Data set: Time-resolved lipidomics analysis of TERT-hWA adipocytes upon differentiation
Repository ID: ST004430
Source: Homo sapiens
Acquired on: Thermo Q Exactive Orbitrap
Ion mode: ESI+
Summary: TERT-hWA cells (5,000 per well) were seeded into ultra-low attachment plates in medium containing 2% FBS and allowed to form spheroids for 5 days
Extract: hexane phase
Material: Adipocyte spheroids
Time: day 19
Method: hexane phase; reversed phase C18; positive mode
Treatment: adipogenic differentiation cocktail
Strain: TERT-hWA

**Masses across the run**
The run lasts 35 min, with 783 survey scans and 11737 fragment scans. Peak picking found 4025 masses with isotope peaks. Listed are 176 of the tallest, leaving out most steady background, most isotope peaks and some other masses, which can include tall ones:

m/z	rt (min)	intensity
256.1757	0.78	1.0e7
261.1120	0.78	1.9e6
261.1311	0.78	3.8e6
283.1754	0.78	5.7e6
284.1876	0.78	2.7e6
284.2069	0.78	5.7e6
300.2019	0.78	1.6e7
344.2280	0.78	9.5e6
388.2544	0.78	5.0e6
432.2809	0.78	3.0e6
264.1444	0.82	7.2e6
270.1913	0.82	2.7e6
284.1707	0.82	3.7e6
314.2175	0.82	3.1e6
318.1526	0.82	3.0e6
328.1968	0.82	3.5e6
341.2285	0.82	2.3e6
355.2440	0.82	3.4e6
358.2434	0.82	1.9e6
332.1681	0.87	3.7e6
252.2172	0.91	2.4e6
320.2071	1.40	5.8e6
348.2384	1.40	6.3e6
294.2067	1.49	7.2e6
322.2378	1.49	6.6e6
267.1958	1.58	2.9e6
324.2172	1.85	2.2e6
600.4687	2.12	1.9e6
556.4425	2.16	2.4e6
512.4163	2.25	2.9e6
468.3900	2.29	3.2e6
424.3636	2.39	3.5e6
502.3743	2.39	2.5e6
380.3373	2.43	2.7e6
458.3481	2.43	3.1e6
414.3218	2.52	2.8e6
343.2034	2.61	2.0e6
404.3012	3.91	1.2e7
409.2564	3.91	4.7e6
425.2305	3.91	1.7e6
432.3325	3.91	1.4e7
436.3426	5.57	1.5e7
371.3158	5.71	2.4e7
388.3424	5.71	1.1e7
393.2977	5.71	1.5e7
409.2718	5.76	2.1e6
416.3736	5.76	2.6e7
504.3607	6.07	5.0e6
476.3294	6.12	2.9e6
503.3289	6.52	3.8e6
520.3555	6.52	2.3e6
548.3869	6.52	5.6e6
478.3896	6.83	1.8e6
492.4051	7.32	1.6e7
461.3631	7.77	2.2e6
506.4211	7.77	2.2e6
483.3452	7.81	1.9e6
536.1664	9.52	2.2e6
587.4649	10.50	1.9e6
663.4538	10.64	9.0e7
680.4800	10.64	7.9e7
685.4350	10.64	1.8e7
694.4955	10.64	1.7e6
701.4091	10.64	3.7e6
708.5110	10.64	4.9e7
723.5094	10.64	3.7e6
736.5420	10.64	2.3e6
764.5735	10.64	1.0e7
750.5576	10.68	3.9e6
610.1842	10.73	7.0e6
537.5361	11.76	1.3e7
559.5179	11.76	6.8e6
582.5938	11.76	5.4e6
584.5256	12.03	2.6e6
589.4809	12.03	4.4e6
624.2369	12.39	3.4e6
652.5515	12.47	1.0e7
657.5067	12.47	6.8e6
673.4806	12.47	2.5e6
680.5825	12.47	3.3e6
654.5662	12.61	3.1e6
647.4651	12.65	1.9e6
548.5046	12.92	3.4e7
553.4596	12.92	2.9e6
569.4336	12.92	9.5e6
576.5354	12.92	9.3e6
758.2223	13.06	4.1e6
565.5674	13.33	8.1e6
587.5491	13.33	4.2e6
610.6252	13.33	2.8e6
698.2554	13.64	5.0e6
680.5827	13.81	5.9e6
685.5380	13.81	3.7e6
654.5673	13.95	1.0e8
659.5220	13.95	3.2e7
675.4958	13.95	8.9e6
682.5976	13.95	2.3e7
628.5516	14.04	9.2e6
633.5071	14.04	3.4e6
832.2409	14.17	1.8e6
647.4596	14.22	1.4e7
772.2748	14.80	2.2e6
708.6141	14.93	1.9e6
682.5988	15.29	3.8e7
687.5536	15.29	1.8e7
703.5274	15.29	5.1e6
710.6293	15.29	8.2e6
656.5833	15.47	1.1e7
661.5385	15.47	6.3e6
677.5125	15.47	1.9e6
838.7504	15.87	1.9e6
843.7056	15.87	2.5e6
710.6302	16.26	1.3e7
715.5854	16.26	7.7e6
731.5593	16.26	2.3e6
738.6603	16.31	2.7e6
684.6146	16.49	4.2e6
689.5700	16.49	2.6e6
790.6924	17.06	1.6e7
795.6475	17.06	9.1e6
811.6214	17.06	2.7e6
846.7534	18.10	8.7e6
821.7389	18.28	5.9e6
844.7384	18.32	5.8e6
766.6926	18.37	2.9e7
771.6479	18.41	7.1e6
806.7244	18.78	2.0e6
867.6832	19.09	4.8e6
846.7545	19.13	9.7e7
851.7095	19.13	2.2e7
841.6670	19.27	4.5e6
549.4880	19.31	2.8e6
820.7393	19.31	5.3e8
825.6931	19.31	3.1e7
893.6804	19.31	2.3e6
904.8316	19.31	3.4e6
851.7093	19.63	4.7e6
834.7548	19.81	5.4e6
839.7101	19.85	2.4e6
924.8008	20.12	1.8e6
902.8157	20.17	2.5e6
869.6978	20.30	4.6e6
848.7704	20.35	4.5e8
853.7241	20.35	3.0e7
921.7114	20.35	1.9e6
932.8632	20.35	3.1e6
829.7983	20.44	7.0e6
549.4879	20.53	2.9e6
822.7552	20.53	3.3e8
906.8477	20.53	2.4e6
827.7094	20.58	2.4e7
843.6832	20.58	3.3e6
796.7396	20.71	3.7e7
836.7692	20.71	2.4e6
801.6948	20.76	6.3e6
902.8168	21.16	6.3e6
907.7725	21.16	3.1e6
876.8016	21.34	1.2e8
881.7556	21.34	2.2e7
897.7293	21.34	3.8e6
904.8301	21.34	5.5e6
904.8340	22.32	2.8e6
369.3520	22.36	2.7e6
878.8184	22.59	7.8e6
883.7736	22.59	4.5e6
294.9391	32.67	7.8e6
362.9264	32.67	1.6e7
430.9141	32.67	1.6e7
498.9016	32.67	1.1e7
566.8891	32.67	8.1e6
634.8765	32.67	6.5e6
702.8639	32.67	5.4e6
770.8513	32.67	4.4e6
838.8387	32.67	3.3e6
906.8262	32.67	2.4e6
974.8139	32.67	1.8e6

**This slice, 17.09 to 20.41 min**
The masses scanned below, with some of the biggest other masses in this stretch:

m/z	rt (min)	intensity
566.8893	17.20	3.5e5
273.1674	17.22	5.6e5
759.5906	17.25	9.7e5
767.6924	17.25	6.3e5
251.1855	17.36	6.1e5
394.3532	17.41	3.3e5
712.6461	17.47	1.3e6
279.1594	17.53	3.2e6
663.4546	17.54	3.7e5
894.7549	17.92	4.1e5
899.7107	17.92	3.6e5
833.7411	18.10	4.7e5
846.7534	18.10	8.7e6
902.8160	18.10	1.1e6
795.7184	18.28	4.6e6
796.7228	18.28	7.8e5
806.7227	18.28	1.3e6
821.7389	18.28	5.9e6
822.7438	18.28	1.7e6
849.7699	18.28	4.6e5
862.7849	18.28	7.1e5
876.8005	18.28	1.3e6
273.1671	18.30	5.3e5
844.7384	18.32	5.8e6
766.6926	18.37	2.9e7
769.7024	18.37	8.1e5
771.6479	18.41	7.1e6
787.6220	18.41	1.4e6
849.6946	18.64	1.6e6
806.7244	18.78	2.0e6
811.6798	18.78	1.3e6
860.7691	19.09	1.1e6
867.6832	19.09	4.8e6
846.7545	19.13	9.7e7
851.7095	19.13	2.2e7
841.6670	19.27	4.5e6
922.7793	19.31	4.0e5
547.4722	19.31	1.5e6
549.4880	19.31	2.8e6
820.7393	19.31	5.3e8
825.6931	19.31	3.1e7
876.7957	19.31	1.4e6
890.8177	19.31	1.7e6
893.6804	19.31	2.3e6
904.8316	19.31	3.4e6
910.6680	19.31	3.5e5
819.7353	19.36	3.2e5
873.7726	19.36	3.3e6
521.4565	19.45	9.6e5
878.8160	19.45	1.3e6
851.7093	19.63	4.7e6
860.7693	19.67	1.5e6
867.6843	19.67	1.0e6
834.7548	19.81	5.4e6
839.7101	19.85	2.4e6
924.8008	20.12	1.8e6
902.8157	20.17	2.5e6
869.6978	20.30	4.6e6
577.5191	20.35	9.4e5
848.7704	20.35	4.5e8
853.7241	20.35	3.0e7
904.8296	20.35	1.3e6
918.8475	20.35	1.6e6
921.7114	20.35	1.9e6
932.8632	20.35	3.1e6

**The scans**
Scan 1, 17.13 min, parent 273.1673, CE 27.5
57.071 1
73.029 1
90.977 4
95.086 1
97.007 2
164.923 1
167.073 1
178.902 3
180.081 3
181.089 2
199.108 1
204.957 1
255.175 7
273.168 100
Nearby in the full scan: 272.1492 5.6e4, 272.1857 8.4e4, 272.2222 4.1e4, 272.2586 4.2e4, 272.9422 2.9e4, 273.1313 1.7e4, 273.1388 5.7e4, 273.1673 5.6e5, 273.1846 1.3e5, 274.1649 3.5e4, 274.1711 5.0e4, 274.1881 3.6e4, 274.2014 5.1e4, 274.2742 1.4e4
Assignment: Composition C12H26NaO5+; not identified further. Another ion of the same compound would help confirm this.

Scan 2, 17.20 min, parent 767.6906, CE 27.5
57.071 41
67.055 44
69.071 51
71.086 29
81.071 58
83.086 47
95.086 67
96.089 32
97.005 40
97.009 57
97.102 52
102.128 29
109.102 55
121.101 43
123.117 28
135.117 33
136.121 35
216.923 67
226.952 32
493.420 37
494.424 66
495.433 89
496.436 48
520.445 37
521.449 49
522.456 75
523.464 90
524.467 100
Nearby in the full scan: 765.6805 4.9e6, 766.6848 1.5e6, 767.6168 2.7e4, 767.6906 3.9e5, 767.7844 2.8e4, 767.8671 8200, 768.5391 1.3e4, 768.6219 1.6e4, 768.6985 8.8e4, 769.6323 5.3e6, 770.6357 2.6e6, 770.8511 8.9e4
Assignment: Best ion formula, uncertain: C46H91N2O6+. Another ion of the same compound would help confirm this.

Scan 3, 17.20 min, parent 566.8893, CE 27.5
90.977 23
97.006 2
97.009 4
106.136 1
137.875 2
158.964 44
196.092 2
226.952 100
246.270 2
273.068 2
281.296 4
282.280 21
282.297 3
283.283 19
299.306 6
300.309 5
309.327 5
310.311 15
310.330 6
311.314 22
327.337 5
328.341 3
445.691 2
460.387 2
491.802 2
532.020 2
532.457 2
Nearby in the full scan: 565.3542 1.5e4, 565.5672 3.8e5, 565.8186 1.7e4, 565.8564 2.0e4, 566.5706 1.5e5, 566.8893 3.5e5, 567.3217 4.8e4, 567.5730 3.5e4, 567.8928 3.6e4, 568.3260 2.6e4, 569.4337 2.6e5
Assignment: Likely salt cluster ion. (p = 0.82)

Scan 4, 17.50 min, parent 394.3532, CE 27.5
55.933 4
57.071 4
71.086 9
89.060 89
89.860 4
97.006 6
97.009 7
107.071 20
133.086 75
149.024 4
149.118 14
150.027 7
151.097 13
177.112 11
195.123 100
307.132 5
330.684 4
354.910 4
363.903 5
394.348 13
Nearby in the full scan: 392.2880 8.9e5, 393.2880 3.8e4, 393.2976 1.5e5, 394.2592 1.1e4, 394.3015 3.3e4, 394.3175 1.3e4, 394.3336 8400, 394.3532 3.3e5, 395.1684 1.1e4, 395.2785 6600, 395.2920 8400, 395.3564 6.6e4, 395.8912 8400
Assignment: C21H48NO5+; most likely C21H44O5 as [M+NH4]+. No structure assigned. (p = 0.96). Likely class: Organooxygen compounds.
Ranked candidates for C21H44O5 [M+NH4]+: 2-[2-[2-(2-tridecoxyethoxy)ethoxy]ethoxy]ethanol, CCCCCCCCCCCCCOCCOCCOCCOCCO 0.13; 2-[2-[2-(2-tridecan-7-yloxyethoxy)ethoxy]ethoxy]ethanol, CCCCCCC(CCCCCC)OCCOCCOCCOCCO 0.06; CCCCCCCCCCCC(C)OCCOCCOCCOCCO (in silico) 0.04; not listed 0.77
Assigned peaks: 57.071 C4H9+; 71.086 C5H11+; 107.071 C4H11O3+; 149.118 C7H17O3+; 151.097 C6H15O4+; 195.123 C8H19O5+ (C13H29N lost)

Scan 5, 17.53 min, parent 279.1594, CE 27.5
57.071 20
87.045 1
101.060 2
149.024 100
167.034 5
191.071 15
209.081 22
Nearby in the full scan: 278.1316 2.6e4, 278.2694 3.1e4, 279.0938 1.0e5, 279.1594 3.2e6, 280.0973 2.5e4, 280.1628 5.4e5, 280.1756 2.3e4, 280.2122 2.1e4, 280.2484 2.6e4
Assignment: C16H23O4+; most likely C16H22O4 as [M+H]+. No structure assigned. (p = 0.96). Likely class: Benzene and substituted derivatives.
Ranked candidates for C16H22O4 [M+H]+: 2-O-pentan-2-yl 1-O-propyl benzene-1,2-dicarboxylate, CCCOC(=O)c1ccccc1C(=O)OC(C)CCC 0.06; Dibutyl phthalate, CCCCOC(=O)c1ccccc1C(=O)OCCCC 0.04; Diisobutyl phthalate, CC(C)COC(=O)c1ccccc1C(=O)OCC(C)C 0.03; not listed 0.87
Assigned peaks: 57.071 C4H9+; 149.024 C8H5O3+ (C8H18O lost); 167.034 C8H7O4+ (C8H16 lost); 191.071 C11H11O3+ (C5H12O lost); 209.081 C11H13O4+ (C5H10 lost)

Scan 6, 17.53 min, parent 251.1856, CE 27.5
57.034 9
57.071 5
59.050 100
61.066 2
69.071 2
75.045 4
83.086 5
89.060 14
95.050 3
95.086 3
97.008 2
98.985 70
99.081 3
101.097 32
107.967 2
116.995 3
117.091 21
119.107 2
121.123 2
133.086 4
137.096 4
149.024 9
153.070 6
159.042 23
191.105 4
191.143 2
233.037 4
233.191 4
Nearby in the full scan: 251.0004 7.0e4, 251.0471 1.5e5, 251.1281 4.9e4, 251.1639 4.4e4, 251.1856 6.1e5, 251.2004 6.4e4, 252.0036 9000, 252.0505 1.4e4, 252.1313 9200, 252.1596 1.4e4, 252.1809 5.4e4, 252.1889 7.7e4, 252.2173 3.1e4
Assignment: C12H27O5+; most likely C12H26O5 as [M+H]+. No structure assigned. (p = 0.98). Likely class: Organooxygen compounds.
Ranked candidates for C12H26O5 [M+H]+: Tetrapropylene glycol, CC(O)COC(C)COC(C)COC(C)CO 0.31; 1-[2-[2-(2-hydroxypropoxy)propoxy]propoxy]propan-2-ol, CC(O)COCC(C)OCC(C)OCC(C)O 0.06; 3-[3-[3-(3-hydroxypropoxy)propoxy]propoxy]propan-1-ol, OCCCOCCCOCCCOCCCO 0.05; CC(O)COC(C)COCC(C)OCC(C)O 0.03; not listed 0.55
Assigned peaks: 57.034 C3H5O+; 57.071 C4H9+ (C8H18O5 lost); 59.050 C3H7O+ (C9H20O4 lost); 83.086 C6H11+; 89.060 C4H9O2+ (C8H18O3 lost); 101.097 C6H13O+ (C6H14O4 lost); 117.091 C6H13O2+ (C6H14O3 lost); 137.096 C9H13O+

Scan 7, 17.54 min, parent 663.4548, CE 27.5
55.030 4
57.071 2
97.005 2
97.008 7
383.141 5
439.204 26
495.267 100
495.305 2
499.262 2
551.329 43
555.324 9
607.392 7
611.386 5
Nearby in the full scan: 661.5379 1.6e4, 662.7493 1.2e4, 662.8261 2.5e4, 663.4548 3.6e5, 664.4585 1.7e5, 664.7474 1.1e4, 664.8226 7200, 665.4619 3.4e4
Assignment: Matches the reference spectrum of Tris(2,4-di-tert-butylphenyl)phosphate. Formula C42H63O4P, ion [M+H]+, structure CC(C)(C)c1ccc(OP(=O)(Oc2ccc(C(C)(C)C)cc2C(C)(C)C)Oc2ccc(C(C)(C)C)cc2C(C)(C)C)c(C(C)(C)C)c1. Class: Organic phosphoric acids and derivatives.
Assigned peaks: 383.141 C22H24O4P+; 439.204 C26H32O4P+; 495.267 C30H40O4P+ (C12H24 lost); 551.329 C34H48O4P+ (C8H16 lost); 607.392 C38H56O4P+ (C4H8 lost)

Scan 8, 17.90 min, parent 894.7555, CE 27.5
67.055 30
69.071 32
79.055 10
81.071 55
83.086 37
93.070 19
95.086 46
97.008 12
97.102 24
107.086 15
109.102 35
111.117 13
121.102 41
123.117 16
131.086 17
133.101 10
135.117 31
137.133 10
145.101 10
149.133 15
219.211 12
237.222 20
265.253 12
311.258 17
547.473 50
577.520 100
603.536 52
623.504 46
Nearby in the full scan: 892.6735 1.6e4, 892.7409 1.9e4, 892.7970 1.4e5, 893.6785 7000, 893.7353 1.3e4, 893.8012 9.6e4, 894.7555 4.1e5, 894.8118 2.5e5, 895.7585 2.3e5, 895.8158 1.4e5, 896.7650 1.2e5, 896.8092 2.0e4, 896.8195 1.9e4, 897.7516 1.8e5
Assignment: Lipid: TG 54:7 (C57H96O6, [M+NH4]+).
Assigned peaks: 67.055 C5H7+; 69.071 C5H9+; 79.055 C6H7+; 81.071 C6H9+; 83.086 C6H11+; 93.070 C7H9+; 95.086 C7H11+; 97.102 C7H13+; 107.086 C8H11+; 109.102 C8H13+; 111.117 C8H15+; 121.102 C9H13+; 123.117 C9H15+; 131.086 C10H11+; 133.101 C10H13+; 135.117 C10H15+; 137.133 C10H17+; 145.101 C11H13+; 149.133 C11H17+; 219.211 C16H27+; 237.222 C16H29O+; 265.253 C18H33O+; 311.258 C19H35O3+; 547.473 C35H63O4+; 577.520 C37H69O4+; 603.536 C39H71O4+; 623.504 C41H67O4+

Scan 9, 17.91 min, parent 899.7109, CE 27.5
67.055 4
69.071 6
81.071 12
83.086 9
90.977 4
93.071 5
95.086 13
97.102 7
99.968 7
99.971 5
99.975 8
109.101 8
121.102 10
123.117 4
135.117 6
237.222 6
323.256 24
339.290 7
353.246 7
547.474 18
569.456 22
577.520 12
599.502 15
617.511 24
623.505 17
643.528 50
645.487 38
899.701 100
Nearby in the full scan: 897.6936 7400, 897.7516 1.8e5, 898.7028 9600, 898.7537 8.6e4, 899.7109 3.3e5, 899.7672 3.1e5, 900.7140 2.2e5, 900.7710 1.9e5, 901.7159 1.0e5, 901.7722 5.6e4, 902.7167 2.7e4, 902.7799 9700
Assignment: Appears at about the same time as scan 8, and together they fit one molecule, C57H96O6, as [M+NH4]+ there and [M+Na]+ here. Going by this scan only: Fragments with one fitting formula: 135.117 C10H15+, 123.117 C9H15+, 121.102 C9H13+, 109.101 C8H13+, 97.102 C7H13+, 95.086 C7H11+, 93.071 C7H9+, 83.086 C6H11+, 81.071 C6H9+, 69.071 C5H9+, 67.055 C5H7+.

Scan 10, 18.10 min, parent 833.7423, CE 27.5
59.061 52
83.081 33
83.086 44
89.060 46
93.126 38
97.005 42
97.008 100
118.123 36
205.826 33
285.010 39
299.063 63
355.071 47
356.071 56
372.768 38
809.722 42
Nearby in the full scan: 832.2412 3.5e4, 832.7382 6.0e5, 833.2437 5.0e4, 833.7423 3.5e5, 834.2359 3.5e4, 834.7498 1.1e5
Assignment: Best ion formula, uncertain: C52H98NO6+. What was isolated is the M+1 isotope of that ion.

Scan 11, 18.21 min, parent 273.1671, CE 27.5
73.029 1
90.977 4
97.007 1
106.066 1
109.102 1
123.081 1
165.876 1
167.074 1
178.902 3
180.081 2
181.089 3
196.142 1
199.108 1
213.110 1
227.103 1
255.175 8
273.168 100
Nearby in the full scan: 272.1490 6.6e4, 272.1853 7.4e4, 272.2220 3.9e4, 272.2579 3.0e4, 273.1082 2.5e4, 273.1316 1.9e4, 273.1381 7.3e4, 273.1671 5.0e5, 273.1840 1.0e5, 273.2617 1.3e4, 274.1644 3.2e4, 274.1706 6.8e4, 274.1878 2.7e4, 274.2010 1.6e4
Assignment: Composition C12H26NaO5+; not identified further. Another ion of the same compound would help confirm this.

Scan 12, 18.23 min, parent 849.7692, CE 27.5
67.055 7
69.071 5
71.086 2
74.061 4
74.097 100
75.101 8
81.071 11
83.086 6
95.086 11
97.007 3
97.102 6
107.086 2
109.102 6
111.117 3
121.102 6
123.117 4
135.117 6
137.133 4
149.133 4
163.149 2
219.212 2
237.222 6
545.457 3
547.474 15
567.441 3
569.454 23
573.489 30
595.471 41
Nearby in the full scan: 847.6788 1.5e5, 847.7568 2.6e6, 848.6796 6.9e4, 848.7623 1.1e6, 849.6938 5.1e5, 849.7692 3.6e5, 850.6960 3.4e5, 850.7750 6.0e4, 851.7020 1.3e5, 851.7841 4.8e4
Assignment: Best ion formula, uncertain: C52H101N2O6+. Another ion of the same compound would help confirm this. (p = 0.78) The spectrum may be mixed.
Assigned peaks: 67.055 C5H7+; 69.071 C5H9+; 74.097 C4H12N+; 81.071 C6H9+; 83.086 C6H11+; 95.086 C7H11+; 97.102 C7H13+; 109.102 C8H13+; 121.102 C9H13+; 123.117 C9H15+; 135.117 C10H15+; 237.222 C16H29O+; 547.474 C35H63O4+; 569.454 C32H61N2O6+; 595.471 C34H63N2O6+

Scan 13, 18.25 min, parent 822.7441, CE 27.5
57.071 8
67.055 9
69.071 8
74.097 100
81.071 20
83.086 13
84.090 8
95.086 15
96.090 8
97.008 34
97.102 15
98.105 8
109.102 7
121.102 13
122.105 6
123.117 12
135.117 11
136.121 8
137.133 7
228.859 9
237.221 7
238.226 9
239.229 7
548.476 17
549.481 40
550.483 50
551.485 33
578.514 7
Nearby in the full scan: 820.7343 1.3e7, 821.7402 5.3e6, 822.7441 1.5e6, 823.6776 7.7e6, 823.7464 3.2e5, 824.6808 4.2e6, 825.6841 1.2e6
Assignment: Fragments with one fitting formula: 137.133 C10H17+, 135.117 C10H15+, 123.117 C9H15+, 121.102 C9H13+, 109.102 C8H13+, 97.102 C7H13+, 95.086 C7H11+, 83.086 C6H11+, 81.071 C6H9+, 74.097 C4H12N+, 69.071 C5H9+, 67.055 C5H7+.

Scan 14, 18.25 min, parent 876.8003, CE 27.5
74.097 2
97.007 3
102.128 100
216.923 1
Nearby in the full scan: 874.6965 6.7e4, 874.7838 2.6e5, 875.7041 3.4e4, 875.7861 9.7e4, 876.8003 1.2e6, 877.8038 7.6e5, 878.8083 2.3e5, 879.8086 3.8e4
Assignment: Composition C55H106NO6+; not identified further. (p = 0.94) Likely class: Glycerolipids. This scan alone may not settle the call.

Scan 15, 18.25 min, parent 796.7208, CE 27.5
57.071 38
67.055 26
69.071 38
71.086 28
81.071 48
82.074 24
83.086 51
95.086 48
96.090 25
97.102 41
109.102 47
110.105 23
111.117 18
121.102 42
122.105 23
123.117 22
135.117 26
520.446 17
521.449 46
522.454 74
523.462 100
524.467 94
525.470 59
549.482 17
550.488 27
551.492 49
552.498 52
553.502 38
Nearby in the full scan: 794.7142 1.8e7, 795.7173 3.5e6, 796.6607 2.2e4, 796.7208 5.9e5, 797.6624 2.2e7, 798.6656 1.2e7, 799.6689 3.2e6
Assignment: Fragments with one fitting formula: 135.117 C10H15+, 123.117 C9H15+, 121.102 C9H13+, 111.117 C8H15+, 109.102 C8H13+, 97.102 C7H13+, 95.086 C7H11+, 83.086 C6H11+, 81.071 C6H9+, 71.086 C5H11+, 69.071 C5H9+.

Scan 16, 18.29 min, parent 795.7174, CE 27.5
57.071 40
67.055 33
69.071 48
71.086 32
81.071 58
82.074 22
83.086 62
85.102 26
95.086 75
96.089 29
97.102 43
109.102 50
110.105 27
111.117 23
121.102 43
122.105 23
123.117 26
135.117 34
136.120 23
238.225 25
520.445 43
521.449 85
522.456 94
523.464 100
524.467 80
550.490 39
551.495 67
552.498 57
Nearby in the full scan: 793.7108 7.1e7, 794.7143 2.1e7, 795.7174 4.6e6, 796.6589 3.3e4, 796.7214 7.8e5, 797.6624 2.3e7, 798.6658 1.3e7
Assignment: Composition C48H95N2O6+; not identified further. Another ion of the same compound would help confirm this.

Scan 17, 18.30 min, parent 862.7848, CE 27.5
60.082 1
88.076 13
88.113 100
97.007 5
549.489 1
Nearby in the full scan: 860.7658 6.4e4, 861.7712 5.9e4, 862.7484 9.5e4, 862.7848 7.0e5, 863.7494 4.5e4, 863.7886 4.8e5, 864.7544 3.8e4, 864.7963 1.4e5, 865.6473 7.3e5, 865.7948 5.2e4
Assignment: Best ion formula, uncertain: C54H104NO6+. This scan alone may not settle the call. (p = 0.81)

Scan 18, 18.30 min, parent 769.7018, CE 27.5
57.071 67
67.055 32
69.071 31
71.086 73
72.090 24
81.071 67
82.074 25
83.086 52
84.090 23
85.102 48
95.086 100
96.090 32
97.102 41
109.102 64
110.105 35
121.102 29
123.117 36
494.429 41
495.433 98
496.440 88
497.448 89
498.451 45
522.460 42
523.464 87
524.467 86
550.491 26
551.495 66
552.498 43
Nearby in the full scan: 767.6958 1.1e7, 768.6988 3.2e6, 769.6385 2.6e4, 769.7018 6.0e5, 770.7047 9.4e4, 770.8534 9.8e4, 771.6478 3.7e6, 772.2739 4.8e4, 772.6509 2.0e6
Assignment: Fragments with one fitting formula: 123.117 C9H15+, 121.102 C9H13+, 109.102 C8H13+, 97.102 C7H13+, 95.086 C7H11+, 85.102 C6H13+, 83.086 C6H11+, 81.071 C6H9+, 71.086 C5H11+, 69.071 C5H9+, 67.055 C5H7+.

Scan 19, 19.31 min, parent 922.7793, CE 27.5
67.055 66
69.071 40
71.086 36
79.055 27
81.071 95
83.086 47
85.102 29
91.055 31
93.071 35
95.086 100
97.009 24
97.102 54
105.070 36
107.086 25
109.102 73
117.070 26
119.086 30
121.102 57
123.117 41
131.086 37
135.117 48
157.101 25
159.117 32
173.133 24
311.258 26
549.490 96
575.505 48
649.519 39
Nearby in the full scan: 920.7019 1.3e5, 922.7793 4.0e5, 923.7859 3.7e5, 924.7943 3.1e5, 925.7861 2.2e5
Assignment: Fragments with one fitting formula: 173.133 C13H17+, 159.117 C12H15+, 157.101 C12H13+, 135.117 C10H15+, 131.086 C10H11+, 123.117 C9H15+, 121.102 C9H13+, 119.086 C9H11+, 117.070 C9H9+, 109.102 C8H13+, 107.086 C8H11+, 105.070 C8H9+, 97.102 C7H13+, 95.086 C7H11+, 93.071 C7H9+, 91.055 C7H7+, 85.102 C6H13+, 83.086 C6H11+, 81.071 C6H9+, 79.055 C6H7+, 71.086 C5H11+, 69.071 C5H9+, 67.055 C5H7+. Commonly read as 91.055 (benzyl or tropylium), though other structures fit.

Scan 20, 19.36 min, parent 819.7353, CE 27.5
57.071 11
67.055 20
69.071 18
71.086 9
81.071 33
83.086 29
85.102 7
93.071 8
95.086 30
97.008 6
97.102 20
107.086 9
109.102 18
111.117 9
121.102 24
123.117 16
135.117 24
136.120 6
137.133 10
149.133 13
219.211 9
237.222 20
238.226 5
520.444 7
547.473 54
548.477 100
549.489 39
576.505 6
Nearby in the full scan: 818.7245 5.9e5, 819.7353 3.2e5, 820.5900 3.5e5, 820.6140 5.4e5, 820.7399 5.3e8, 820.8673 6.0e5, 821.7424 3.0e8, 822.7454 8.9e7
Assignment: Fragments with one fitting formula: 149.133 C11H17+, 137.133 C10H17+, 135.117 C10H15+, 123.117 C9H15+, 121.102 C9H13+, 111.117 C8H15+, 109.102 C8H13+, 107.086 C8H11+, 97.102 C7H13+, 95.086 C7H11+, 93.071 C7H9+, 85.102 C6H13+, 83.086 C6H11+, 81.071 C6H9+, 71.086 C5H11+, 69.071 C5H9+, 67.055 C5H7+.

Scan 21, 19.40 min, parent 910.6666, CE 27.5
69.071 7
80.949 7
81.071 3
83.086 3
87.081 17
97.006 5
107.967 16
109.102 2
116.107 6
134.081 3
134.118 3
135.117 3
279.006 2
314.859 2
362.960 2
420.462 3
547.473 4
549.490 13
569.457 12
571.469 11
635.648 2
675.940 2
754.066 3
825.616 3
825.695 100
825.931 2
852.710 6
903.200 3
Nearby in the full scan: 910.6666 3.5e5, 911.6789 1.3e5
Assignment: Fragments with one fitting formula: 116.107 C6H14NO+, 87.081 C5H11O+, 69.071 C5H9+.

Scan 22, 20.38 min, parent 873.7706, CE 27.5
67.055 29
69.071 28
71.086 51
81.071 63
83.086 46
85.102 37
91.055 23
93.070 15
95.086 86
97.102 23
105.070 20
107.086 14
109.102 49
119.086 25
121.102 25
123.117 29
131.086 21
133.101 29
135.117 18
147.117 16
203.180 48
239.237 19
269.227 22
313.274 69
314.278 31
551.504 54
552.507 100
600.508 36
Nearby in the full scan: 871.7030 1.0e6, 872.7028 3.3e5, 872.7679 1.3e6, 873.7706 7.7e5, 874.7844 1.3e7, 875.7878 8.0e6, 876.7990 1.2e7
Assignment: Fragments with one fitting formula: 135.117 C10H15+, 133.101 C10H13+, 131.086 C10H11+, 123.117 C9H15+, 121.102 C9H13+, 119.086 C9H11+, 109.102 C8H13+, 107.086 C8H11+, 105.070 C8H9+, 97.102 C7H13+, 95.086 C7H11+, 93.070 C7H9+, 91.055 C7H7+, 85.102 C6H13+, 83.086 C6H11+, 81.071 C6H9+, 71.086 C5H11+, 69.071 C5H9+, 67.055 C5H7+. Commonly read as 91.055 (benzyl or tropylium), though other structures fit.

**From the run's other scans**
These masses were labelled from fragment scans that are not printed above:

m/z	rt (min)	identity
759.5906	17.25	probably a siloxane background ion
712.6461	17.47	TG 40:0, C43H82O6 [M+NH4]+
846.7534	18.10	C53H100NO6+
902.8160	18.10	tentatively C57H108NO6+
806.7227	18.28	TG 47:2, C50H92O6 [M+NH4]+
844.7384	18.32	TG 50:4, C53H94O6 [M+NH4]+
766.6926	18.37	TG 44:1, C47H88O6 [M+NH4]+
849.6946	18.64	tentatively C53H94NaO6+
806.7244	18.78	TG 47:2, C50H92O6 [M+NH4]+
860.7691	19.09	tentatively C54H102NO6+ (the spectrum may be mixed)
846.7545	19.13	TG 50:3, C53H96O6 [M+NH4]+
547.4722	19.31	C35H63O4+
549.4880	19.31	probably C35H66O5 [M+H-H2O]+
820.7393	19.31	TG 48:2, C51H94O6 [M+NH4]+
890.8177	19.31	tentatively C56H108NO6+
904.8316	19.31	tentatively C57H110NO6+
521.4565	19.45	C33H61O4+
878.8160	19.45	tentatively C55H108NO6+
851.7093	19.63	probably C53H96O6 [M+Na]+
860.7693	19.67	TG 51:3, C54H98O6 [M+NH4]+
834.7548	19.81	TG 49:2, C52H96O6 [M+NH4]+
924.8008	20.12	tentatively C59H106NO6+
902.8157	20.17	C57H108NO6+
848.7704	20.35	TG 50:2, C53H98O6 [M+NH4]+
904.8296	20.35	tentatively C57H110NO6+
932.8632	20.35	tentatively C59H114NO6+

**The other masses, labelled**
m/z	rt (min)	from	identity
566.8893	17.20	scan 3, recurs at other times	probably a salt cluster ion (perhaps background, or a peak's tail)
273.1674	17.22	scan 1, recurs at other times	probably C12H26NaO5+ (perhaps background, or a peak's tail)
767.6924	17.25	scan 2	tentatively C46H91N2O6+
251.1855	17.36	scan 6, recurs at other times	probably C12H26O5 [M+H]+ (perhaps background, or a peak's tail)
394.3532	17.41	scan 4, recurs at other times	probably C21H44O5 [M+NH4]+ (perhaps background, or a peak's tail)
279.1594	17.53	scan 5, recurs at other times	probably C16H22O4 [M+H]+ (perhaps background, or a peak's tail)
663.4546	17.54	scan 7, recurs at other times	putatively Tris(2,4-di-tert-butylphenyl)phosphate, C42H63O4P [M+H]+, usually a lab contaminant (perhaps background, or a peak's tail)
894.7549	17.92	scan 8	TG 54:7, C57H96O6 [M+NH4]+
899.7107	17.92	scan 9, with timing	probably [M+Na]+ of the molecule that gives 894.7549 (TG 54:7)
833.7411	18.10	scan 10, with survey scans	probably an isotope peak of 832.7382
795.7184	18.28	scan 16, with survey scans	probably an isotope peak of 792.7078, and not the ion that its scan alone suggests
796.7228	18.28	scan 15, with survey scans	probably an isotope peak of 792.7078
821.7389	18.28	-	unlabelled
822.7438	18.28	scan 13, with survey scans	probably an isotope peak of 821.7389
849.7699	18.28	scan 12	tentatively C52H101N2O6+ (the spectrum may be mixed)
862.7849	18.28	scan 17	tentatively C54H104NO6+
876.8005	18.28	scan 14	probably C55H106NO6+
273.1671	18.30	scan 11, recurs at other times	probably C12H26NaO5+ (perhaps background, or a peak's tail)
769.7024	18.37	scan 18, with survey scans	probably an isotope peak of 766.6926
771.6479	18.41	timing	probably [M+Na]+ of the molecule that gives 766.6926 (TG 44:1)
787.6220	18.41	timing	probably [M+K]+ of the molecule that gives 766.6926 (TG 44:1)
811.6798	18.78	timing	probably [M+Na]+ of the molecule that gives 806.7244 (TG 47:2)
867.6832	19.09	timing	probably [M+K]+ of the molecule that gives 846.7545 (TG 50:3)
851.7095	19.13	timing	probably [M+Na]+ of the molecule that gives 846.7545 (TG 50:3)
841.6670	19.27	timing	probably [M+K]+ of the molecule that gives 820.7393 (TG 48:2)
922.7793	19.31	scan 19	unlabelled
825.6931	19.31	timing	probably [M+Na]+ of the molecule that gives 820.7393 (TG 48:2)
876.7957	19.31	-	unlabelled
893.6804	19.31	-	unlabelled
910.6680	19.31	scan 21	unlabelled
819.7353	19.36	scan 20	unlabelled
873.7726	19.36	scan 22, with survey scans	probably an isotope peak of 872.7689
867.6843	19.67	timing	probably [M+K]+ of the molecule that gives 851.7093 (C53H96O6)
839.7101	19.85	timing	probably [M+Na]+ of the molecule that gives 834.7548 (TG 49:2)
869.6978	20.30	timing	probably [M+K]+ of the molecule that gives 848.7704 (TG 50:2)
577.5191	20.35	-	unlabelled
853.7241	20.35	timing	probably [M+Na]+ of the molecule that gives 848.7704 (TG 50:2)
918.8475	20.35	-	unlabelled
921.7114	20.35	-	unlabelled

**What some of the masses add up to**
- At 17.92 min, 2 masses probably come from one molecule, TG 54:7 (C57H96O6): 894.7549 [M+NH4]+ and 899.7107 [M+Na]+.
- At 18.37 min, 3 masses probably come from one molecule, TG 44:1 (C47H88O6): 766.6926 [M+NH4]+, 771.6479 [M+Na]+ and 787.6220 [M+K]+.
- At 18.78 min, 2 masses probably come from one molecule, TG 47:2 (C50H92O6): 806.7244 [M+NH4]+ and 811.6798 [M+Na]+.
- At 19.13 min, 3 masses probably come from one molecule, TG 50:3 (C53H96O6): 846.7545 [M+NH4]+, 851.7095 [M+Na]+ and 867.6832 [M+K]+.
- At 19.31 min, 3 masses probably come from one molecule, TG 48:2 (C51H94O6): 820.7393 [M+NH4]+, 825.6931 [M+Na]+ and 841.6670 [M+K]+.
- At 19.63 min, 2 masses probably come from one molecule, C53H96O6: 851.7093 [M+Na]+ and 867.6843 [M+K]+.
- At 19.81 min, 2 masses probably come from one molecule, TG 49:2 (C52H96O6): 834.7548 [M+NH4]+ and 839.7101 [M+Na]+.
- At 20.35 min, 3 masses probably come from one molecule, TG 50:2 (C53H98O6): 848.7704 [M+NH4]+, 853.7241 [M+Na]+ and 869.6978 [M+K]+.